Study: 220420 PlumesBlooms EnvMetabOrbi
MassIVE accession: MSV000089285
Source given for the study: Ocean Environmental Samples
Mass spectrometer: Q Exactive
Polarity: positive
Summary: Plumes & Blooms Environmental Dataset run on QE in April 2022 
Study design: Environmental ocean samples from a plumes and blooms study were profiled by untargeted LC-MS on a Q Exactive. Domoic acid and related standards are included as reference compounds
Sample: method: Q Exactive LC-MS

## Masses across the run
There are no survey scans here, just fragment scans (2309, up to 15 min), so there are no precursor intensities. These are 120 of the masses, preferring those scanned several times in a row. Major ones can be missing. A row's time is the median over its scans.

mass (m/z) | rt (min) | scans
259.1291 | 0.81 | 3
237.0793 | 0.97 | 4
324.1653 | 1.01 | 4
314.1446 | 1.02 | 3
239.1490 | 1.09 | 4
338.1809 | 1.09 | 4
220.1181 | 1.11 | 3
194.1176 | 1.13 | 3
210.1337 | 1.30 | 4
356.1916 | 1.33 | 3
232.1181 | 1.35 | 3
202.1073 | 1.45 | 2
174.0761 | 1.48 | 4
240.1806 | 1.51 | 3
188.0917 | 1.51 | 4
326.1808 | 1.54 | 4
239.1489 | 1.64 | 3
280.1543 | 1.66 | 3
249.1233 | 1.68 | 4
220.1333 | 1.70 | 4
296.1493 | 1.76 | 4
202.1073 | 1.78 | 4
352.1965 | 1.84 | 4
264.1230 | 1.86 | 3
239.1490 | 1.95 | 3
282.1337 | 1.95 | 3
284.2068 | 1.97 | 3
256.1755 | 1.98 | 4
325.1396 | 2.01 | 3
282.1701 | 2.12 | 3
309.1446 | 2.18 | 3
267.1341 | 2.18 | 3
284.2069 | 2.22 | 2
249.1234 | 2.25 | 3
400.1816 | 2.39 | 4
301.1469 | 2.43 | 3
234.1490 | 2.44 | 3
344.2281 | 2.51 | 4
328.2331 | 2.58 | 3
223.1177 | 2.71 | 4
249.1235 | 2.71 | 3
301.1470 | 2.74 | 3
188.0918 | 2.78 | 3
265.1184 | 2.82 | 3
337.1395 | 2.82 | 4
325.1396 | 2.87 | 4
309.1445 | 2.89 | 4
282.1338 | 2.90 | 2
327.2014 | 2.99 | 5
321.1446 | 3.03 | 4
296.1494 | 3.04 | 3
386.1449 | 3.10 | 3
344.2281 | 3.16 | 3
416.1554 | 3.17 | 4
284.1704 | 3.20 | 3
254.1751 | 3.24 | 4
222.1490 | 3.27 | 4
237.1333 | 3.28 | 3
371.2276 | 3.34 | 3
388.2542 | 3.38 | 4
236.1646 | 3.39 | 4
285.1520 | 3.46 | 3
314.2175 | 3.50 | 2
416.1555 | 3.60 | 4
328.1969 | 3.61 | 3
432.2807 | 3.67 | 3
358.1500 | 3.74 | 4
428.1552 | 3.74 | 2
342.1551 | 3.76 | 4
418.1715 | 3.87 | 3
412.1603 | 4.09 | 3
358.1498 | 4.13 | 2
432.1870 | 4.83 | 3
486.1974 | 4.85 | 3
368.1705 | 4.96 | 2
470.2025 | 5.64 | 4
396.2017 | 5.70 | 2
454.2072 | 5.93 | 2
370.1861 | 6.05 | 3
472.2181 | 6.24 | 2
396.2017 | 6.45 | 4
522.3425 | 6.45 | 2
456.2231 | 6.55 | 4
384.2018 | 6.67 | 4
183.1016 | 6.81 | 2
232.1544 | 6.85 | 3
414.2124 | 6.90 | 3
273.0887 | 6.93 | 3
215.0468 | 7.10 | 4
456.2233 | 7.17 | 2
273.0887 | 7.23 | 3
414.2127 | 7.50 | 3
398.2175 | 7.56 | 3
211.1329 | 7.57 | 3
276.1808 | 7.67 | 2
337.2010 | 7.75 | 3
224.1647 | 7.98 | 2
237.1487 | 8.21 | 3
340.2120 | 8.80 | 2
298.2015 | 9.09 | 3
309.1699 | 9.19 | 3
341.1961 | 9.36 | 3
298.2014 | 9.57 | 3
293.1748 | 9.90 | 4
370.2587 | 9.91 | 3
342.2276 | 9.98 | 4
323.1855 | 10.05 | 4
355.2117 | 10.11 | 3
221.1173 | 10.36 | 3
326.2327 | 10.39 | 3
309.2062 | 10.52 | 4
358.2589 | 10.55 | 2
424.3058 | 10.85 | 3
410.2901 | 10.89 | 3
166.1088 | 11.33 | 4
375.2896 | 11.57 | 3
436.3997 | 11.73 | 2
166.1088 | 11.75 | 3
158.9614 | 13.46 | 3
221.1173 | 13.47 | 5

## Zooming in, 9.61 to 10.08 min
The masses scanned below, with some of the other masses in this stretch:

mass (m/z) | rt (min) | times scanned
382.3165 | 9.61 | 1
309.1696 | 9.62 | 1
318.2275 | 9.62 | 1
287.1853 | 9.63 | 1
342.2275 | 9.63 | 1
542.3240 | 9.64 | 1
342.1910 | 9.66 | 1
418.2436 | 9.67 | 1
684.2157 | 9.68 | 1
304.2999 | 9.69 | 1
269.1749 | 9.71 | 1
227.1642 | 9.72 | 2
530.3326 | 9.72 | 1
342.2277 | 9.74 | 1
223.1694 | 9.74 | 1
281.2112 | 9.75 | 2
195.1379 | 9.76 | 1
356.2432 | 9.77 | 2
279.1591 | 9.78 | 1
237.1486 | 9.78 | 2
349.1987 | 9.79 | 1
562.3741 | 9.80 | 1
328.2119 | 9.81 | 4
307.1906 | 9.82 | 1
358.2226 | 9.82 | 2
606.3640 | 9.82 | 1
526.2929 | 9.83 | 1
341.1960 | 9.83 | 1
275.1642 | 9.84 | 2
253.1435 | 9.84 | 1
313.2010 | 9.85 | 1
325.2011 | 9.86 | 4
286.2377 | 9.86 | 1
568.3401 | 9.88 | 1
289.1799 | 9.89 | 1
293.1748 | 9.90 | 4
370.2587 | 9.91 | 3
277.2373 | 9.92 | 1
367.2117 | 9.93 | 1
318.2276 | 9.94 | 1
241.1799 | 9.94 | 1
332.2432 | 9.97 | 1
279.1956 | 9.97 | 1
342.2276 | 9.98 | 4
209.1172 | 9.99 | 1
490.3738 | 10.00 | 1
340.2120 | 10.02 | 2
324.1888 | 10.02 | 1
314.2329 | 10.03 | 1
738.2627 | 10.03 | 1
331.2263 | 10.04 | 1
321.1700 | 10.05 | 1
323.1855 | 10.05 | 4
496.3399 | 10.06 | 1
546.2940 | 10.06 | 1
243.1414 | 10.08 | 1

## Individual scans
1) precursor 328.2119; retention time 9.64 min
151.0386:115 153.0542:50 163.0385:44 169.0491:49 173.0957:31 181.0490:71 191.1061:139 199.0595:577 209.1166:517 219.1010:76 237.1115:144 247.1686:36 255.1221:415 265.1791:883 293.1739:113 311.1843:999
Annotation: Ion C17H30NO5+, likely [M+NH4]+ of C17H26O5; structure open. Confidence 0.95.
Assigned peaks: 265.1791: C16H25O3+; 255.1221: C13H19O5+; 209.1166: C12H17O3+; 199.0595: C9H11O5+; 169.0491: C8H9O4+; 163.0385: C9H7O3+; 153.0542: C8H9O3+; 151.0386: C8H7O3+

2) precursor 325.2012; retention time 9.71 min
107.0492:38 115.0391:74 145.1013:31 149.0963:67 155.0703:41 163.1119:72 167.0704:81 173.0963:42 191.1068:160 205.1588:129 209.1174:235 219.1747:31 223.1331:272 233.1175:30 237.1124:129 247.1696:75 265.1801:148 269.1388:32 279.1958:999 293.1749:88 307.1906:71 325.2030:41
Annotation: Composition C18H29O5+; not identified further. Confidence 1.00.
Assigned peaks: 325.2030: C18H29O5+ precursor; 307.1906: C18H27O4+; 293.1749: C17H25O4+; 279.1958: C17H27O3+; 265.1801: C16H25O3+; 247.1696: C16H23O2+; 237.1124: C13H17O4+; 223.1331: C13H19O3+; 209.1174: C12H17O3+; 205.1588: C14H21O+; 191.1068: C12H15O2+; 173.0963: C12H13O+; 167.0704: C9H11O3+; 163.1119: C11H15O+; 155.0703: C8H11O3+; 149.0963: C10H13O+; 115.0391: C5H7O3+

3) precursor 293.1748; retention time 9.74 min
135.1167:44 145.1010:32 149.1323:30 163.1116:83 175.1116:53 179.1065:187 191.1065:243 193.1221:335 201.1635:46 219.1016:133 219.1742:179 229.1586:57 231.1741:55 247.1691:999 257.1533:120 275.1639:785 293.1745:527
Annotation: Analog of Terrecyclic Acid (C=C1C(=O)CC2C3CCC(C(=O)O)C12CC3(C)C); mass difference +44.0262, +C2H4O. That gives C17H24O4 ([M+H]+). The link is tentative.
Assigned peaks: 293.1745: C17H25O4+ precursor; 275.1639: C17H23O3+; 257.1533: C17H21O2+; 247.1691: C16H23O2+; 231.1741: C16H23O+; 229.1586: C16H21O+; 219.1742: C15H23O+; 219.1016: C13H15O3+; 191.1065: C12H15O2+; 175.1116: C12H15O+; 163.1116: C11H15O+; 145.1010: C11H13+; 135.1167: C10H15+

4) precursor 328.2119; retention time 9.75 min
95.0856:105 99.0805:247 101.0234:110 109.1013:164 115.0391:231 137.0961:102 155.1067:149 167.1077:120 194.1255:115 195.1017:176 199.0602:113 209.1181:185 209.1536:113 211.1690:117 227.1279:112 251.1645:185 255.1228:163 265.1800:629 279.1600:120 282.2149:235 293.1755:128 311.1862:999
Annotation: Ion C17H30NO5+, likely [M+NH4]+ of C17H26O5; structure open. Confidence 0.99.
Assigned peaks: 311.1862: C17H27O5+; 293.1755: C17H25O4+; 279.1600: C16H23O4+; 265.1800: C16H25O3+; 255.1228: C13H19O5+; 251.1645: C15H23O3+; 227.1279: C12H19O4+; 211.1690: C13H23O2+; 209.1536: C13H21O2+; 209.1181: C12H17O3+; 199.0602: C9H11O5+; 195.1017: C11H15O3+; 167.1077: C10H15O2+; 155.1067: C9H15O2+; 137.0961: C9H13O+; 115.0391: C5H7O3+; 109.1013: C8H13+; 101.0234: C4H5O3+; 99.0805: C6H11O+; 95.0856: C7H11+

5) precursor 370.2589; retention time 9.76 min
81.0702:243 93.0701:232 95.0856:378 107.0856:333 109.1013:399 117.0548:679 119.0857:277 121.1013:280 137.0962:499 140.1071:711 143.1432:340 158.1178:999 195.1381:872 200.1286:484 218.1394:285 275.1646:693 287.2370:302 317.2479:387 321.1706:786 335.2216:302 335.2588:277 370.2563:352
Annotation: Composition C20H36NO5+; not identified further. Confidence 0.98.
Assigned peaks: 370.2563: C20H36NO5+ precursor; 335.2216: C20H31O4+; 275.1646: C17H23O3+; 218.1394: C10H20NO4+; 200.1286: C10H18NO3+; 195.1381: C12H19O2+; 158.1178: C8H16NO2+; 143.1432: C9H19O+; 137.0962: C9H13O+; 121.1013: C9H13+; 119.0857: C9H11+; 117.0548: C5H9O3+; 109.1013: C8H13+; 107.0856: C8H11+; 95.0856: C7H11+; 93.0701: C7H9+; 81.0702: C6H9+

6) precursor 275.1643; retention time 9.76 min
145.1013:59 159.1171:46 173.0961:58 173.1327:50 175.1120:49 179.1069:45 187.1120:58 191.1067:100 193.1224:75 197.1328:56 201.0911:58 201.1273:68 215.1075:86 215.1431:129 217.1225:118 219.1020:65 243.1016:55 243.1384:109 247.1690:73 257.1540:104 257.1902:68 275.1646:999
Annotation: Comes out with scan 3, and the two masses fit one molecule, C17H24O4, as [M+H]+ there and [M+H-H2O]+ here. The ion is then C17H23O3+.
Assigned peaks: 275.1646: C17H23O3+ precursor; 257.1540: C17H21O2+; 247.1690: C16H23O2+; 243.1384: C16H19O2+; 219.1020: C13H15O3+; 217.1225: C14H17O2+; 215.1431: C15H19O+; 215.1075: C14H15O2+; 201.1273: C14H17O+; 201.0911: C13H13O2+; 197.1328: C15H17+; 193.1224: C12H17O2+; 191.1067: C12H15O2+; 187.1120: C13H15O+; 179.1069: C11H15O2+; 175.1120: C12H15O+; 173.1327: C13H17+; 173.0961: C12H13O+; 159.1171: C12H15+; 145.1013: C11H13+

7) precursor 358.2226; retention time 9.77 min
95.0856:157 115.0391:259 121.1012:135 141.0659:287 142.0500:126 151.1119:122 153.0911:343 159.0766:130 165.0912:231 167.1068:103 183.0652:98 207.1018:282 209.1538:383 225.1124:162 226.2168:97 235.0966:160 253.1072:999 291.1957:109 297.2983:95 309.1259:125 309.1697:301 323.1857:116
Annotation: Best ion formula, uncertain: C18H32NO6+. Confidence 0.53.
Assigned peaks: 323.1857: C18H27O5+; 309.1697: C17H25O5+; 226.2168: C14H28NO+; 225.1124: C12H17O4+; 209.1538: C13H21O2+; 183.0652: C9H11O4+; 167.1068: C10H15O2+; 165.0912: C10H13O2+; 153.0911: C9H13O2+; 151.1119: C10H15O+; 142.0500: C6H8NO3+; 121.1012: C9H13+; 115.0391: C5H7O3+; 95.0856: C7H11+

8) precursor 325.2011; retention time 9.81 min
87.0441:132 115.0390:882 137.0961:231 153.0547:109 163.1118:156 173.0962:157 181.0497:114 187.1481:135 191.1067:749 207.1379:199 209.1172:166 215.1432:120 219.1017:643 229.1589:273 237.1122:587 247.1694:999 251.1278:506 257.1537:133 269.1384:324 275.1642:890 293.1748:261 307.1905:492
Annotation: Composition C18H29O5+; not identified further. Confidence 0.99.
Assigned peaks: 307.1905: C18H27O4+; 293.1748: C17H25O4+; 275.1642: C17H23O3+; 269.1384: C14H21O5+; 257.1537: C17H21O2+; 251.1278: C14H19O4+; 247.1694: C16H23O2+; 237.1122: C13H17O4+; 229.1589: C16H21O+; 215.1432: C15H19O+; 209.1172: C12H17O3+; 207.1379: C13H19O2+; 191.1067: C12H15O2+; 187.1481: C14H19+; 181.0497: C9H9O4+; 173.0962: C12H13O+; 163.1118: C11H15O+; 153.0547: C8H9O3+; 137.0961: C9H13O+; 115.0390: C5H7O3+; 87.0441: C4H7O2+

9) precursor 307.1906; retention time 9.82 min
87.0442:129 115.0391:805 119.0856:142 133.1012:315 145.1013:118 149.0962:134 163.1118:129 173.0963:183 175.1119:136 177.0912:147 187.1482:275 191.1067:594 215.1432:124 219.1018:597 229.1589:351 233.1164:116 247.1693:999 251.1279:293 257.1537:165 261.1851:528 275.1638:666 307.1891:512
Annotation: Composition C18H27O4+; not identified further. Confidence 1.00.
Assigned peaks: 307.1891: C18H27O4+ precursor; 275.1638: C17H23O3+; 261.1851: C17H25O2+; 257.1537: C17H21O2+; 251.1279: C14H19O4+; 247.1693: C16H23O2+; 233.1164: C14H17O3+; 229.1589: C16H21O+; 219.1018: C13H15O3+; 215.1432: C15H19O+; 191.1067: C12H15O2+; 187.1482: C14H19+; 177.0912: C11H13O2+; 175.1119: C12H15O+; 173.0963: C12H13O+; 163.1118: C11H15O+; 149.0962: C10H13O+; 145.1013: C11H13+; 133.1012: C10H13+; 119.0856: C9H11+; 115.0391: C5H7O3+; 87.0442: C4H7O2+

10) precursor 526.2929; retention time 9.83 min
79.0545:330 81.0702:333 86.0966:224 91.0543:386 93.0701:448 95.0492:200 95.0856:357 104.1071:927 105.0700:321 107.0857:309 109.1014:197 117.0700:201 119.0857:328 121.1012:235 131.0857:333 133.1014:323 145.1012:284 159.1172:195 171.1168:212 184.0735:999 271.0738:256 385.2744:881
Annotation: Composition C27H45NO7P+; not identified further. Confidence 0.99.
Assigned peaks: 385.2744: C25H37O3+; 271.0738: C12H16O5P+; 184.0735: C5H15NO4P+; 171.1168: C13H15+; 159.1172: C12H15+; 145.1012: C11H13+; 133.1014: C10H13+; 131.0857: C10H11+; 121.1012: C9H13+; 119.0857: C9H11+; 117.0700: C9H9+; 109.1014: C8H13+; 107.0857: C8H11+; 105.0700: C8H9+; 104.1071: C5H14NO+; 95.0856: C7H11+; 95.0492: C6H7O+; 93.0701: C7H9+; 91.0543: C7H7+; 86.0966: C5H12N+; 81.0702: C6H9+; 79.0545: C6H7+

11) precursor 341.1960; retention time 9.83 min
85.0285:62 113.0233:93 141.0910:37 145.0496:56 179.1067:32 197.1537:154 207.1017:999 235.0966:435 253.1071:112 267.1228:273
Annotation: Ion C18H29O6+, likely [M+H]+ of C18H28O6; structure open. Confidence 0.90.
Assigned peaks: 267.1228: C14H19O5+; 253.1071: C13H17O5+; 207.1017: C12H15O3+; 197.1537: C12H21O2+; 145.0496: C6H9O4+; 113.0233: C5H5O3+; 85.0285: C4H5O2+

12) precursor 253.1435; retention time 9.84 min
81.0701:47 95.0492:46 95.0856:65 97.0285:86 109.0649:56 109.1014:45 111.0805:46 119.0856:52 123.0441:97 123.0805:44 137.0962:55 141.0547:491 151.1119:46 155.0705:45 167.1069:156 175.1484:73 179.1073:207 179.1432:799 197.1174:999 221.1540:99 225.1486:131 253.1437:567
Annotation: Composition C14H21O4+; not identified further. Confidence 0.99.
Assigned peaks: 253.1437: C14H21O4+ precursor; 225.1486: C13H21O3+; 197.1174: C11H17O3+; 179.1432: C12H19O+; 179.1073: C11H15O2+; 175.1484: C13H19+; 167.1069: C10H15O2+; 155.0705: C8H11O3+; 151.1119: C10H15O+; 141.0547: C7H9O3+; 137.0962: C9H13O+; 123.0805: C8H11O+; 123.0441: C7H7O2+; 119.0856: C9H11+; 111.0805: C7H11O+; 109.1014: C8H13+; 109.0649: C7H9O+; 97.0285: C5H5O2+; 95.0856: C7H11+; 95.0492: C6H7O+; 81.0701: C6H9+

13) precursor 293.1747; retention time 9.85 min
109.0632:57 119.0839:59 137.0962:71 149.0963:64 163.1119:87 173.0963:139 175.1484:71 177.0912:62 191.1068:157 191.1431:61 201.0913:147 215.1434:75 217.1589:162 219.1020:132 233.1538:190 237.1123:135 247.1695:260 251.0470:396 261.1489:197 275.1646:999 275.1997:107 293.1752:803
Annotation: Composition C17H25O4+; not identified further. Confidence 0.99.
Assigned peaks: 293.1752: C17H25O4+ precursor; 275.1646: C17H23O3+; 261.1489: C16H21O3+; 247.1695: C16H23O2+; 237.1123: C13H17O4+; 233.1538: C15H21O2+; 219.1020: C13H15O3+; 217.1589: C15H21O+; 215.1434: C15H19O+; 191.1431: C13H19O+; 191.1068: C12H15O2+; 177.0912: C11H13O2+; 175.1484: C13H19+; 173.0963: C12H13O+; 163.1119: C11H15O+; 149.0963: C10H13O+; 137.0962: C9H13O+

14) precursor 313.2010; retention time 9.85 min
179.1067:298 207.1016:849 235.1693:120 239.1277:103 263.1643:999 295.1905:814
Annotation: Composition C17H29O5+; not identified further. Confidence 0.99.
Assigned peaks: 295.1905: C17H27O4+; 263.1643: C16H23O3+; 239.1277: C13H19O4+; 235.1693: C15H23O2+; 179.1067: C11H15O2+

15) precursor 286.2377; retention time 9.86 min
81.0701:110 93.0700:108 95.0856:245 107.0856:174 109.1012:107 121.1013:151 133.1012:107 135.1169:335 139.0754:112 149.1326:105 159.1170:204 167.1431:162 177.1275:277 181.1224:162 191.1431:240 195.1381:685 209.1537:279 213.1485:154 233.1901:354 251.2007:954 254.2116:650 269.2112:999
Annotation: Composition C16H32NO3+; not identified further. Confidence 1.00.
Assigned peaks: 269.2112: C16H29O3+; 254.2116: C15H28NO2+; 251.2007: C16H27O2+; 233.1901: C16H25O+; 213.1485: C12H21O3+; 209.1537: C13H21O2+; 191.1431: C13H19O+; 167.1431: C11H19O+; 149.1326: C11H17+; 139.0754: C8H11O2+; 135.1169: C10H15+; 133.1012: C10H13+; 121.1013: C9H13+; 109.1012: C8H13+; 107.0856: C8H11+; 95.0856: C7H11+; 93.0700: C7H9+; 81.0701: C6H9+

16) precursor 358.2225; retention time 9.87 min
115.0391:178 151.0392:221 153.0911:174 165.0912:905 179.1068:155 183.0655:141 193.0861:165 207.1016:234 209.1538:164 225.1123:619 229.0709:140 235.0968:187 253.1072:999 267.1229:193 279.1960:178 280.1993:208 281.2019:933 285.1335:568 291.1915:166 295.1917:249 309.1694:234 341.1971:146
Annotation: Best ion formula, uncertain: C18H32NO6+. Confidence 0.57.
Assigned peaks: 341.1971: C18H29O6+; 309.1694: C17H25O5+; 285.1335: C14H21O6+; 279.1960: C17H27O3+; 229.0709: C10H13O6+; 225.1123: C12H17O4+; 209.1538: C13H21O2+; 193.0861: C11H13O3+; 183.0655: C9H11O4+; 179.1068: C11H15O2+; 165.0912: C10H13O2+; 153.0911: C9H13O2+; 151.0392: C8H7O3+; 115.0391: C5H7O3+

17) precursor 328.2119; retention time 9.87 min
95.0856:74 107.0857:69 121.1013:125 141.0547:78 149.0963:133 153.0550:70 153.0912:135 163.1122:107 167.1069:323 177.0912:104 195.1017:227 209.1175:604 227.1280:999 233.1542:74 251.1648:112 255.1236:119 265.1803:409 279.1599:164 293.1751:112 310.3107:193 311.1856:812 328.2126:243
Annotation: Ion C17H30NO5+, likely [M+NH4]+ of C17H26O5; structure open. Confidence 0.97.
Assigned peaks: 328.2126: C17H30NO5+ precursor; 311.1856: C17H27O5+; 293.1751: C17H25O4+; 279.1599: C16H23O4+; 265.1803: C16H25O3+; 255.1236: C13H19O5+; 251.1648: C15H23O3+; 233.1542: C15H21O2+; 227.1280: C12H19O4+; 209.1175: C12H17O3+; 195.1017: C11H15O3+; 177.0912: C11H13O2+; 167.1069: C10H15O2+; 163.1122: C11H15O+; 153.0912: C9H13O2+; 153.0550: C8H9O3+; 149.0963: C10H13O+; 141.0547: C7H9O3+; 121.1013: C9H13+; 107.0857: C8H11+; 95.0856: C7H11+

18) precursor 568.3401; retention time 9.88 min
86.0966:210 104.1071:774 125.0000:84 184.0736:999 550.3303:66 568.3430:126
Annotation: lysophosphatidylcholine; LPC 22:6; C30H50NO7P; [M+H]+. The chain is known only by its carbons and double bonds.
Assigned peaks: 568.3430: C30H51NO7P+ precursor; 550.3303: C30H49NO6P+; 184.0736: C5H15NO4P+; 125.0000: C2H6O4P+; 104.1071: C5H14NO+; 86.0966: C5H12N+

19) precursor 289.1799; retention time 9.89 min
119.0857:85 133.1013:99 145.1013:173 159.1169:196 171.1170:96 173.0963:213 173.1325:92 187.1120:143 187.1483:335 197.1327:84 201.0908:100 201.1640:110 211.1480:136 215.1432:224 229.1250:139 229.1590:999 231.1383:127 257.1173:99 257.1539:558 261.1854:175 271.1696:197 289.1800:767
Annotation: Composition C18H25O3+; not identified further. Confidence 0.99.
Assigned peaks: 289.1800: C18H25O3+ precursor; 271.1696: C18H23O2+; 261.1854: C17H25O2+; 257.1539: C17H21O2+; 231.1383: C15H19O2+; 229.1590: C16H21O+; 215.1432: C15H19O+; 211.1480: C16H19+; 201.1640: C15H21+; 201.0908: C13H13O2+; 197.1327: C15H17+; 187.1483: C14H19+; 187.1120: C13H15O+; 173.1325: C13H17+; 173.0963: C12H13O+; 171.1170: C13H15+; 159.1169: C12H15+; 145.1013: C11H13+; 133.1013: C10H13+; 119.0857: C9H11+

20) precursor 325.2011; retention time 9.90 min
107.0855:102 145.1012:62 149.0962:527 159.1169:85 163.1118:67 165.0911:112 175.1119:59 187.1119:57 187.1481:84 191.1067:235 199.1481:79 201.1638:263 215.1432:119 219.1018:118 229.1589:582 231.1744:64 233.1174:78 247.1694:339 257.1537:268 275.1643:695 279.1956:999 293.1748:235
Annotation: Composition C18H29O5+; not identified further. Confidence 1.00.
Assigned peaks: 293.1748: C17H25O4+; 279.1956: C17H27O3+; 275.1643: C17H23O3+; 257.1537: C17H21O2+; 247.1694: C16H23O2+; 231.1744: C16H23O+; 229.1589: C16H21O+; 215.1432: C15H19O+; 201.1638: C15H21+; 199.1481: C15H19+; 191.1067: C12H15O2+; 187.1481: C14H19+; 175.1119: C12H15O+; 165.0911: C10H13O2+; 163.1118: C11H15O+; 159.1169: C12H15+; 149.0962: C10H13O+; 145.1012: C11H13+; 107.0855: C8H11+

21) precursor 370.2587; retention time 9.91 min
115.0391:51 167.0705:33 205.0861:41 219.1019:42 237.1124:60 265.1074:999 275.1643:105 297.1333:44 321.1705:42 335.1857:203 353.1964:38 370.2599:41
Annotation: Best ion formula, uncertain: C20H36NO5+. This scan alone may not settle the call. Much of the strong signal is not assigned to this ion.

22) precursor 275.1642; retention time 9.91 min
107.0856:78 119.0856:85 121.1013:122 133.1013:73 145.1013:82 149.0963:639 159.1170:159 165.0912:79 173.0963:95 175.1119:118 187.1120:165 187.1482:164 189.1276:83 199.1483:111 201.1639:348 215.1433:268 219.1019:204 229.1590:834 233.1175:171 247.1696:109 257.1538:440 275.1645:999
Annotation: Comes out with scan 3, and together they fit one molecule, C17H24O4, as [M+H]+ there and [M+H-H2O]+ here. So this ion is probably C17H23O3+.
Assigned peaks: 275.1645: C17H23O3+ precursor; 257.1538: C17H21O2+; 247.1696: C16H23O2+; 229.1590: C16H21O+; 219.1019: C13H15O3+; 215.1433: C15H19O+; 201.1639: C15H21+; 189.1276: C13H17O+; 187.1482: C14H19+; 187.1120: C13H15O+; 175.1119: C12H15O+; 173.0963: C12H13O+; 165.0912: C10H13O2+; 159.1170: C12H15+; 149.0963: C10H13O+; 145.1013: C11H13+; 133.1013: C10H13+; 121.1013: C9H13+; 119.0856: C9H11+; 107.0856: C8H11+

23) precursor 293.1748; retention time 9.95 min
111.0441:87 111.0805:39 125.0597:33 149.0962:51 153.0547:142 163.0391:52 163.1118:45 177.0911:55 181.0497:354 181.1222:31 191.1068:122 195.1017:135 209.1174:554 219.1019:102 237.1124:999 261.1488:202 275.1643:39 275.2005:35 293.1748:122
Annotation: Composition C17H25O4+; not identified further. Confidence 0.99.
Assigned peaks: 293.1748: C17H25O4+ precursor; 261.1488: C16H21O3+; 237.1124: C13H17O4+; 219.1019: C13H15O3+; 209.1174: C12H17O3+; 195.1017: C11H15O3+; 191.1068: C12H15O2+; 181.0497: C9H9O4+; 177.0911: C11H13O2+; 163.1118: C11H15O+; 163.0391: C9H7O3+; 153.0547: C8H9O3+; 149.0962: C10H13O+; 111.0441: C6H7O2+

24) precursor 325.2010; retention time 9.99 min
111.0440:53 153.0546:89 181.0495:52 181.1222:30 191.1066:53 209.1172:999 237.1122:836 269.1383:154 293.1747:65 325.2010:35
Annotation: Best ion formula, uncertain: C18H29O5+. Confidence 0.84.
Assigned peaks: 325.2010: C18H29O5+ precursor; 293.1747: C17H25O4+; 269.1383: C14H21O5+; 237.1122: C13H17O4+; 209.1172: C12H17O3+; 191.1066: C12H15O2+; 181.0495: C9H9O4+; 153.0546: C8H9O3+; 111.0440: C6H7O2+

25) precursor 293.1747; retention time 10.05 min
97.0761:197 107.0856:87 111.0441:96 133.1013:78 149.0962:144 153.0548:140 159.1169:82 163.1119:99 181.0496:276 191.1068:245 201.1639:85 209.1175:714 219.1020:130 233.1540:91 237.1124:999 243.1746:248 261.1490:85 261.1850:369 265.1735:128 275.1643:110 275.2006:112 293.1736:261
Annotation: Composition C17H25O4+; not identified further. Confidence 0.99.
Assigned peaks: 293.1736: C17H25O4+ precursor; 275.1643: C17H23O3+; 261.1490: C16H21O3+; 237.1124: C13H17O4+; 233.1540: C15H21O2+; 219.1020: C13H15O3+; 209.1175: C12H17O3+; 201.1639: C15H21+; 191.1068: C12H15O2+; 181.0496: C9H9O4+; 163.1119: C11H15O+; 159.1169: C12H15+; 153.0548: C8H9O3+; 149.0962: C10H13O+; 133.1013: C10H13+; 111.0441: C6H7O2+; 107.0856: C8H11+

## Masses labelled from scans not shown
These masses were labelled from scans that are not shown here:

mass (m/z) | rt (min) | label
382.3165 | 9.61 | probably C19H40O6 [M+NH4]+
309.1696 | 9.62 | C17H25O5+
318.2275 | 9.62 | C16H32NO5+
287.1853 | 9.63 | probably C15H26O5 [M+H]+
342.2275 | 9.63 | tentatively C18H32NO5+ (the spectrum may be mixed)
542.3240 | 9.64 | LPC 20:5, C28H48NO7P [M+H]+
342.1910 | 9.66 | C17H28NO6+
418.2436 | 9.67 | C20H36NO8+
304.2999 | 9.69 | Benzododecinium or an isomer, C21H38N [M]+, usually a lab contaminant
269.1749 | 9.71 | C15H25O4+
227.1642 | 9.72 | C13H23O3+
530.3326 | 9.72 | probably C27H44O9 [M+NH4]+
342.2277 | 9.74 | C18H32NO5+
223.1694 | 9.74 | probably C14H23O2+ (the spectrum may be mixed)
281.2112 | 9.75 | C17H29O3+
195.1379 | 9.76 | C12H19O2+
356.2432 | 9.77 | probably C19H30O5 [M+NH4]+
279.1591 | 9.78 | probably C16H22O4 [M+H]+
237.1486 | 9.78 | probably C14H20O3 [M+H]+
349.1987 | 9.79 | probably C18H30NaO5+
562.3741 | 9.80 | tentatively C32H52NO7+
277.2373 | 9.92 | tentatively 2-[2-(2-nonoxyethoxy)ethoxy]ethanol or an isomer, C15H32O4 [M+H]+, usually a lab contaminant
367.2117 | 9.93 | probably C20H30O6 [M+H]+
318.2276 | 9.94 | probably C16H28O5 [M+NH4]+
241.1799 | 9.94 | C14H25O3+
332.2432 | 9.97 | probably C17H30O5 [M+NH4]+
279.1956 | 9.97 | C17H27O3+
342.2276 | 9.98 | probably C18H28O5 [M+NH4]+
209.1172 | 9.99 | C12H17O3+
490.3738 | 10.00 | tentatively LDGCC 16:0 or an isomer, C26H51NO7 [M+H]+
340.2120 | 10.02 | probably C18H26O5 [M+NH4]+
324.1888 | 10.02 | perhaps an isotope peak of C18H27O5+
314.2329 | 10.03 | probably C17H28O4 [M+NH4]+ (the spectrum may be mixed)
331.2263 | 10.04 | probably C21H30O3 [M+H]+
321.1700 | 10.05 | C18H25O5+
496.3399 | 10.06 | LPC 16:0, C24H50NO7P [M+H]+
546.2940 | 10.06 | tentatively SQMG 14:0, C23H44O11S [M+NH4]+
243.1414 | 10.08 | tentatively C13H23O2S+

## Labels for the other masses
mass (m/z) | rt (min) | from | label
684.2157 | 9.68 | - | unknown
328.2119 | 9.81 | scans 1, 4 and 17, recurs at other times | probably C17H26O5 [M+NH4]+ (perhaps background, or a peak's tail)
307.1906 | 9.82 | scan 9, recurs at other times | C18H27O4+ (perhaps background, or a peak's tail)
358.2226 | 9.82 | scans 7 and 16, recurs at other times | tentatively C18H32NO6+ (perhaps background, or a peak's tail)
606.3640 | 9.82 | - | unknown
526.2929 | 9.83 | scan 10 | C27H45NO7P+
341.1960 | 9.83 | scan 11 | probably C18H28O6 [M+H]+
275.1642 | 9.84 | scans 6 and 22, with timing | probably [M+H-H2O]+ of the molecule that gives 293.1748 (C17H24O4)
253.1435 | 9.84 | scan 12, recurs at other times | C14H21O4+ (perhaps background, or a peak's tail)
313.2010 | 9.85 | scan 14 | C17H29O5+
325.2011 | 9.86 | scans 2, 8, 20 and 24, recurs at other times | C18H29O5+ (perhaps background, or a peak's tail)
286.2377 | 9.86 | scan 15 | C16H32NO3+
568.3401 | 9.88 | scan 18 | LPC 22:6, C30H50NO7P [M+H]+
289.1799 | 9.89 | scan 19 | C18H25O3+
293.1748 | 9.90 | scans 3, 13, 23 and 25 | probably C17H24O4 [M+H]+
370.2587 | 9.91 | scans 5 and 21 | C20H36NO5+
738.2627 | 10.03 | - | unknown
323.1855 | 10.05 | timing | probably [M+H]+ of the molecule that gives 340.2120 (C18H26O5)

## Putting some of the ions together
- At 9.90 min, 2 masses probably come from one molecule, C17H24O4: 293.1748 [M+H]+ and 275.1642 [M+H-H2O]+.
- At 10.02 min, 2 masses probably come from one molecule, C18H26O5: 340.2120 [M+NH4]+ and 323.1855 [M+H]+.